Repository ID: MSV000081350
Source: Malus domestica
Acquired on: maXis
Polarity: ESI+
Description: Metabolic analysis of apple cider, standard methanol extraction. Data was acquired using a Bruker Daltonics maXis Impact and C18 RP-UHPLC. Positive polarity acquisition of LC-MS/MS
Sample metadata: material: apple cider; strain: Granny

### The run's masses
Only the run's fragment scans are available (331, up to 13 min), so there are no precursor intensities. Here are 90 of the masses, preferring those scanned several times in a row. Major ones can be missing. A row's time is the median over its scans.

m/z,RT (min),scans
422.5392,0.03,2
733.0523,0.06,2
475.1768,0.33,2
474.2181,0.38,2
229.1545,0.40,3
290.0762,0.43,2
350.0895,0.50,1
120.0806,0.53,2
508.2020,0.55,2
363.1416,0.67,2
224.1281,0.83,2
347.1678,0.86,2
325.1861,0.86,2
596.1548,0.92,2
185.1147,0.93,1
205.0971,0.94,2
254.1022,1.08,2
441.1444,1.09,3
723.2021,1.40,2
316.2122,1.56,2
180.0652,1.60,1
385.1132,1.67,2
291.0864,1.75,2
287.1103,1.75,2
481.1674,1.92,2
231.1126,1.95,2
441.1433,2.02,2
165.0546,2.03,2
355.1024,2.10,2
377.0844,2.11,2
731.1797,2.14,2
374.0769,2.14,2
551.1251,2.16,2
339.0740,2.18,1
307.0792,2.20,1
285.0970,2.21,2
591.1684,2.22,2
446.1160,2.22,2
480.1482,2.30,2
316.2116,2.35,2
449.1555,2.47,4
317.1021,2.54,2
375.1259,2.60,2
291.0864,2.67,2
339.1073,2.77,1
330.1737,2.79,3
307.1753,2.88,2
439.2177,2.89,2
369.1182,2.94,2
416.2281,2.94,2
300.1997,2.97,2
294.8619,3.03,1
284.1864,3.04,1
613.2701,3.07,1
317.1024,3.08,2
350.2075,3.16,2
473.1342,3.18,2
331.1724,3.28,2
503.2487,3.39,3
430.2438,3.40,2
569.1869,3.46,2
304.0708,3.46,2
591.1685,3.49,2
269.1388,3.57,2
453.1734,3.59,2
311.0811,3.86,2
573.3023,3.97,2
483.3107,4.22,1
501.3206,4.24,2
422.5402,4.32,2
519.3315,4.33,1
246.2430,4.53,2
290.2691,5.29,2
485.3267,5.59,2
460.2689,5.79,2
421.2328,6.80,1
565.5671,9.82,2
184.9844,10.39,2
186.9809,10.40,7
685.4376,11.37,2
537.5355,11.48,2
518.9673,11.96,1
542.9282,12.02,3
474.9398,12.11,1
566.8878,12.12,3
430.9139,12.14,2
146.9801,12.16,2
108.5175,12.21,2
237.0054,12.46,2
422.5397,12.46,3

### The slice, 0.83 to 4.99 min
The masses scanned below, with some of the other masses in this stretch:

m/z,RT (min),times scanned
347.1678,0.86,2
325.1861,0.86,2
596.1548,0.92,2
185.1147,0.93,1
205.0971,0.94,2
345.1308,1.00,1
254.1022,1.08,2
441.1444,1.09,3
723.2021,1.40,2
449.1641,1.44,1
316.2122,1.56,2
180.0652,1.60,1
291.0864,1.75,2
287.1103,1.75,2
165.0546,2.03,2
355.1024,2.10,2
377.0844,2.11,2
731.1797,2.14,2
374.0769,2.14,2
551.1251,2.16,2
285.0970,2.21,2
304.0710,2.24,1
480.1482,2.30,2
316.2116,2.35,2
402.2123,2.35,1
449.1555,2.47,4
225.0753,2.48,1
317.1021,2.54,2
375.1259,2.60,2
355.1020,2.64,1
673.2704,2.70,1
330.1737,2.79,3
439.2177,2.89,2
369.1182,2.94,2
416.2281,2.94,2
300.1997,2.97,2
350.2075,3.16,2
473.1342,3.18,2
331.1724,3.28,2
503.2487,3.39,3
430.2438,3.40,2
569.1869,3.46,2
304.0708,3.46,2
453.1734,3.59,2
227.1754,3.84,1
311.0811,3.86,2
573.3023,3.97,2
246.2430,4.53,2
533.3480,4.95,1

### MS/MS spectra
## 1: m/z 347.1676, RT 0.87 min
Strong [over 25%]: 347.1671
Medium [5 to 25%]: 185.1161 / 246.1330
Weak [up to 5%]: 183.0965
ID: The ion is C14H28NaO8+. This scan alone may not settle the call.

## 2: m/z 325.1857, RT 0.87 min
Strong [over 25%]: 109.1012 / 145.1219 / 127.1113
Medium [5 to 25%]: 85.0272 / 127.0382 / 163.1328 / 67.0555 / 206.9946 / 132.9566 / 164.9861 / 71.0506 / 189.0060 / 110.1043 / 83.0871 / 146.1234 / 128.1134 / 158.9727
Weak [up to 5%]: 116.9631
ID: Assigned product ions: 163.1328 C8H19O3+, 145.1219 C8H17O2+, 127.1113 C8H15O+, 127.0382 C6H7O3+, 109.1012 C8H13+. Ion C14H29O8+, likely [M+H]+ of C14H28O8; structure open. (p = 0.97)

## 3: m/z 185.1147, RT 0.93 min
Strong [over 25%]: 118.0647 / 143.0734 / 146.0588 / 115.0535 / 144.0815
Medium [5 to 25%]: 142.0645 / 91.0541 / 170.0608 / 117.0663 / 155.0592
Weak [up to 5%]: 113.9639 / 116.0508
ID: Not annotated.

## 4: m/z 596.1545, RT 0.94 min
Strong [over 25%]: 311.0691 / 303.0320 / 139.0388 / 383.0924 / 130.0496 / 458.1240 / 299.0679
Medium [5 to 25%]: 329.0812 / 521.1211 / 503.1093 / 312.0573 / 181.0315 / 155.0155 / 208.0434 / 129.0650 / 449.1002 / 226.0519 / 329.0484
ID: Peaks explained: 311.0691 C13H15N2O5S+, 303.0320 C15H11O5S+, 139.0388 C7H7O3+. Ion C25H30N3O12S+, likely [M+H]+ of C25H29N3O12S; structure open. (p = 0.97).
Ranked candidates for C25H29N3O12S [M+H]+: NC(CCC(=O)NC(CSc1c(C2Oc3cc(O)cc(O)c3CC2O)ccc(O)c1O)C(=O)NCC(=O)O)C(=O)O (in silico): 9%; NC(CCC(=O)NC(CSc1cc(C2Oc3cc(O)cc(O)c3CC2O)cc(O)c1O)C(=O)NCC(=O)O)C(=O)O (in silico): 6%; other: 85%

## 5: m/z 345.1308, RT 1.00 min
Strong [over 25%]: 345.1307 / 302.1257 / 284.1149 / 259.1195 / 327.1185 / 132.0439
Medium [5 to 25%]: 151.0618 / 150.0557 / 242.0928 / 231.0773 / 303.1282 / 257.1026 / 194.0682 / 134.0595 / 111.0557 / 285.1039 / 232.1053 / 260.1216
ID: Neutral losses: HNCO to 302.1257. Low-mass fragments fit 151.0618 C6H7N4O+, 111.0557 C5H7N2O+.

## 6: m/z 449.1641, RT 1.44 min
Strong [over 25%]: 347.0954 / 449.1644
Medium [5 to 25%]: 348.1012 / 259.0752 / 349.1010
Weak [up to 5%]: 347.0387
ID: Ion C17H30NaO12+, likely [M+Na]+ of C17H30O12; structure open. (p = 0.98).
Ranked candidates for C17H30O12 [M+Na]+: CC(C)CC(=O)OC1OC(COC2OC(CO)C(O)C(O)C2O)C(O)C(O)C1O: 7%; CCC(C)C(=O)OC1OC(COC2OC(CO)C(O)C(O)C2O)C(O)C(O)C1O: 5%; other: 88%

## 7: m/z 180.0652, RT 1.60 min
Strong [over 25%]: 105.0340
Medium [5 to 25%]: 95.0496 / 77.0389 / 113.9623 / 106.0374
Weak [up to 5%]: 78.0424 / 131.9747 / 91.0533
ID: Fragment formulas: 105.0340 C7H5O+, 95.0496 C6H7O+, 91.0533 C7H7+, 77.0389 C6H5+. The ion is C9H10NO3+. (p = 1.00)

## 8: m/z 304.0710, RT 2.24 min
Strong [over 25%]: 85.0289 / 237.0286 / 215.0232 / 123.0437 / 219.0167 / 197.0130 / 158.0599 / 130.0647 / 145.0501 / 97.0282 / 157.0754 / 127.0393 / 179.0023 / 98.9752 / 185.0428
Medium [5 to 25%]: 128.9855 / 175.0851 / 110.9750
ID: Likely metal adduct ion. (p = 0.57)

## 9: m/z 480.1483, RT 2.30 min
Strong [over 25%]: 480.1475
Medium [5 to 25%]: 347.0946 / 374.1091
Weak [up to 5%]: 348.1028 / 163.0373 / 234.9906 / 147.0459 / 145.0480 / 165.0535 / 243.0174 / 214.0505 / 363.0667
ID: Tentatively amygdalin, N#CC(OC1OC(COC2OC(CO)C(O)C(O)C2O)C(O)C(O)C1O)c1ccccc1 or a related isomer (C20H27NO11, [M+Na]+). This scan alone may not settle the call. (p = 0.64).
Ranked candidates for C20H27NO11 [M+Na]+: amygdalin, N#CC(OC1OC(COC2OC(CO)C(O)C(O)C2O)C(O)C(O)C1O)c1ccccc1: 44%; Eucalyptosin A, N#CC(OC1OC(CO)C(O)C(O)C1OC1OC(CO)C(O)C(O)C1O)c1ccccc1: 10%; other: 46%

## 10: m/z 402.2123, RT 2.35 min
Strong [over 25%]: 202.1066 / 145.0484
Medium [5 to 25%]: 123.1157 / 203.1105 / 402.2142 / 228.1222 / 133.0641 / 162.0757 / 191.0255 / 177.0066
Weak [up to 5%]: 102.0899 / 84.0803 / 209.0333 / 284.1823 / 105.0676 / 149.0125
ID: Ion C19H32NO8+, likely [M+H]+ of C19H31NO8; structure open. This scan alone may not settle the call. (p = 0.72).
Ranked candidates for C19H31NO8 [M+H]+: CC1(C)CC(OC(=O)CCC(=O)O)CC(C)(C)N1CCOC(=O)CCC(=O)O (in silico): 16%; other: 84%

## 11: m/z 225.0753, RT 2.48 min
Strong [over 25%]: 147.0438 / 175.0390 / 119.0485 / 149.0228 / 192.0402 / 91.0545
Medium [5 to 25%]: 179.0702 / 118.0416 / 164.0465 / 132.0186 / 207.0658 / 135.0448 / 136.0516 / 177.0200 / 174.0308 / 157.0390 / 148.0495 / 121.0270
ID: Peaks explained: 175.0390 C10H7O3+, 149.0228 C8H5O3+, 147.0438 C9H7O2+, 119.0485 C8H7O+. Tentatively Sinapic acid, COc1cc(C=CC(=O)O)cc(OC)c1O (C11H12O5, [M+H]+). (p = 0.56).
Ranked candidates for C11H12O5 [M+H]+: Sinapic acid, COc1cc(C=CC(=O)O)cc(OC)c1O: 56%; 3-(3-hydroxy-4,5-dimethoxyphenyl)prop-2-enoic acid, COc1cc(C=CC(=O)O)cc(O)c1OC: 8%; other: 36%

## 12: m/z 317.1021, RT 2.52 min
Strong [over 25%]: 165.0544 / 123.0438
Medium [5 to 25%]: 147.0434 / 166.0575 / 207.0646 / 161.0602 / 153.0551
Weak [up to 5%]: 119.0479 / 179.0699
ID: Assigned ions: 207.0646 C11H11O4+, 165.0544 C9H9O3+, 161.0602 C10H9O2+, 153.0551 C8H9O3+, 147.0434 C9H7O2+, 123.0438 C7H7O2+. Ion C17H17O6+, likely [M+H]+ of C17H16O6; structure open. (p = 0.86)

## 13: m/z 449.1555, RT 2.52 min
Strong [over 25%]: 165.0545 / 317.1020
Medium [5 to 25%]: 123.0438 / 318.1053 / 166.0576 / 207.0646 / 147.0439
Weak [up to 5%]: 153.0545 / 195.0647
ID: Peaks explained: 317.1020 C17H17O6+, 207.0646 C11H11O4+, 165.0545 C9H9O3+, 153.0545 C8H9O3+, 147.0439 C9H7O2+, 123.0438 C7H7O2+. Best formula C21H24N2O9 as [M+H]+; not identified further.

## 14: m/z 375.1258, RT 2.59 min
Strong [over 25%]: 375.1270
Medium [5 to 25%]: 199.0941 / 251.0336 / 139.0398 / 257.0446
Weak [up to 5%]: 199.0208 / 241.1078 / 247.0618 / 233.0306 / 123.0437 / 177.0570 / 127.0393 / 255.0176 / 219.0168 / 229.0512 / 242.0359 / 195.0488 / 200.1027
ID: The ion is C14H24NaO10+. This scan alone may not settle the call.

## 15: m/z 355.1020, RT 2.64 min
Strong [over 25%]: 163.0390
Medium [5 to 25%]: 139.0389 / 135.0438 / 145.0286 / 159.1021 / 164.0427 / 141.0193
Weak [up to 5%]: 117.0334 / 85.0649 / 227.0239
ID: Assigned ions: 163.0390 C9H7O3+, 139.0389 C7H7O3+, 135.0438 C8H7O2+. [M+H]+ of C16H18O9, probably Chlorogenic Acid, O=C(C=Cc1ccc(O)c(O)c1)OC1CC(O)(C(=O)O)CC(O)C1O. (p = 0.83).
Ranked candidates for C16H18O9 [M+H]+: Chlorogenic Acid, O=C(C=Cc1ccc(O)c(O)c1)OC1CC(O)(C(=O)O)CC(O)C1O: 83%; Cryptochlorogenic acid, O=C(C=Cc1ccc(O)c(O)c1)OC1C(O)CC(O)(C(=O)O)CC1O: 4%; other: 13%

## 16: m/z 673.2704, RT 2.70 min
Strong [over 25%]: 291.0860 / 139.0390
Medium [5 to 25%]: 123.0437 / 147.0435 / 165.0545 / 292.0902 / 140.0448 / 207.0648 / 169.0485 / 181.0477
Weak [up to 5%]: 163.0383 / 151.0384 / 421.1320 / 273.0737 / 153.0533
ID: Low-mass fragments fit 139.0390 C7H7O3+, 123.0437 C7H7O2+.

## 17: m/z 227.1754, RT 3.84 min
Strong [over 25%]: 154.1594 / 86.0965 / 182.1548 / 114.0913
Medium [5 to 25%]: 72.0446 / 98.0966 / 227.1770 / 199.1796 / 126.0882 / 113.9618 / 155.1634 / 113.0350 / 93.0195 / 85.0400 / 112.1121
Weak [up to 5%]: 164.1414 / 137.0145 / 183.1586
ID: Assigned product ions: 154.1594 C10H20N+, 86.0965 C5H12N+. The ion is C12H23N2O2+. (p = 1.00)

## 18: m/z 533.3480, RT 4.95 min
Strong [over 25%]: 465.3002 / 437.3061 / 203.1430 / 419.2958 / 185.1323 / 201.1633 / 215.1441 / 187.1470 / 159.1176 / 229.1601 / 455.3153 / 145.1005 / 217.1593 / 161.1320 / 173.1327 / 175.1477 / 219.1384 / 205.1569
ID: Peaks explained: 465.3002 C30H41O4+, 437.3061 C29H41O3+. Ion C31H49O7+, likely [M+H]+ of C31H48O7; structure open. (p = 0.90)

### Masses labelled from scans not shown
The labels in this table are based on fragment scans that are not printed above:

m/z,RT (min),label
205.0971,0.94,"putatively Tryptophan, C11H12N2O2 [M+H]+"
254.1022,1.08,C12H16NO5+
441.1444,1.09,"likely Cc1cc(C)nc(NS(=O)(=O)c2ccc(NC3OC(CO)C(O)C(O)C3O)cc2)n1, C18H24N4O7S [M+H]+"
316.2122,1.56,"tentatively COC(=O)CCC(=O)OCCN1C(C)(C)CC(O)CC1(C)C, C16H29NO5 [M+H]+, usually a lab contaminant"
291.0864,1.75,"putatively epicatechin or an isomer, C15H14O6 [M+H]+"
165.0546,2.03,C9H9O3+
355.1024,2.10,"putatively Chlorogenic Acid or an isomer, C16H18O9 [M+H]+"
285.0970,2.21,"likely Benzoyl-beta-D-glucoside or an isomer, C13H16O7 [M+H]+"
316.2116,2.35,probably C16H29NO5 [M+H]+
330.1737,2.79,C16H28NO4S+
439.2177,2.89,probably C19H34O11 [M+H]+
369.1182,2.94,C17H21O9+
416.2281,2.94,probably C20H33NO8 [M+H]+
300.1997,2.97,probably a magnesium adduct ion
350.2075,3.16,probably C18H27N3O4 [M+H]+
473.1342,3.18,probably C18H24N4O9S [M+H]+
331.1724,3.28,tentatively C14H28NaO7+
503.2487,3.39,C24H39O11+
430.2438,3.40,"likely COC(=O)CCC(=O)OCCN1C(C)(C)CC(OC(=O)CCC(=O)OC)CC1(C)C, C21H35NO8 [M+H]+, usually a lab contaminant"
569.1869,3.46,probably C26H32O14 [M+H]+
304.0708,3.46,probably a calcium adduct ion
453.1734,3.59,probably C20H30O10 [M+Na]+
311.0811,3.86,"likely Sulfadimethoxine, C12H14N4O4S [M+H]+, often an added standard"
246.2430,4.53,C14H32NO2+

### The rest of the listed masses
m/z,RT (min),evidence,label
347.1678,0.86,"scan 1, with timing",probably [M+Na]+ of the molecule that gives 325.1861 (C14H28O8)
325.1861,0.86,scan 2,probably C14H28O8 [M+H]+
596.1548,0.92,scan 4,probably C25H29N3O12S [M+H]+
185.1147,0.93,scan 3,not assigned
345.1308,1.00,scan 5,not assigned
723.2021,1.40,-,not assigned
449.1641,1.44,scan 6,probably C17H30O12 [M+Na]+
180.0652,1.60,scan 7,C9H10NO3+
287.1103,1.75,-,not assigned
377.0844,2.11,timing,probably [M+Na]+ of the molecule that gives 355.1024 (putatively Chlorogenic Acid or an isomer)
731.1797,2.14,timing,probably [2M+Na]+ of the molecule that gives 355.1024 (putatively Chlorogenic Acid or an isomer)
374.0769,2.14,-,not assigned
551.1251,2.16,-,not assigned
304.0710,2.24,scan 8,probably a metal adduct ion
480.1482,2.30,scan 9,"tentatively amygdalin or an isomer, C20H27NO11 [M+Na]+"
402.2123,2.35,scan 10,probably C19H31NO8 [M+H]+
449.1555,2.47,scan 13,probably C21H24N2O9 [M+H]+
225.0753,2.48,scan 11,"tentatively Sinapic acid, C11H12O5 [M+H]+"
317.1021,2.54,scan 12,probably C17H16O6 [M+H]+
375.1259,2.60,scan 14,probably C14H24NaO10+
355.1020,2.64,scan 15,"likely Chlorogenic Acid, C16H18O9 [M+H]+"
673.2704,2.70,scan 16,not assigned
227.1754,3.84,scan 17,C12H23N2O2+
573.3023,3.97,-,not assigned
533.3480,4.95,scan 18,probably C31H48O7 [M+H]+

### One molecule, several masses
- At 0.86 min, 2 masses probably come from one molecule, C14H28O8: 325.1861 [M+H]+ and 347.1678 [M+Na]+.
- At 2.10 min, 3 masses probably come from one molecule, putatively Chlorogenic Acid or an isomer (C16H18O9): 355.1024 [M+H]+, 377.0844 [M+Na]+ and 731.1797 [2M+Na]+.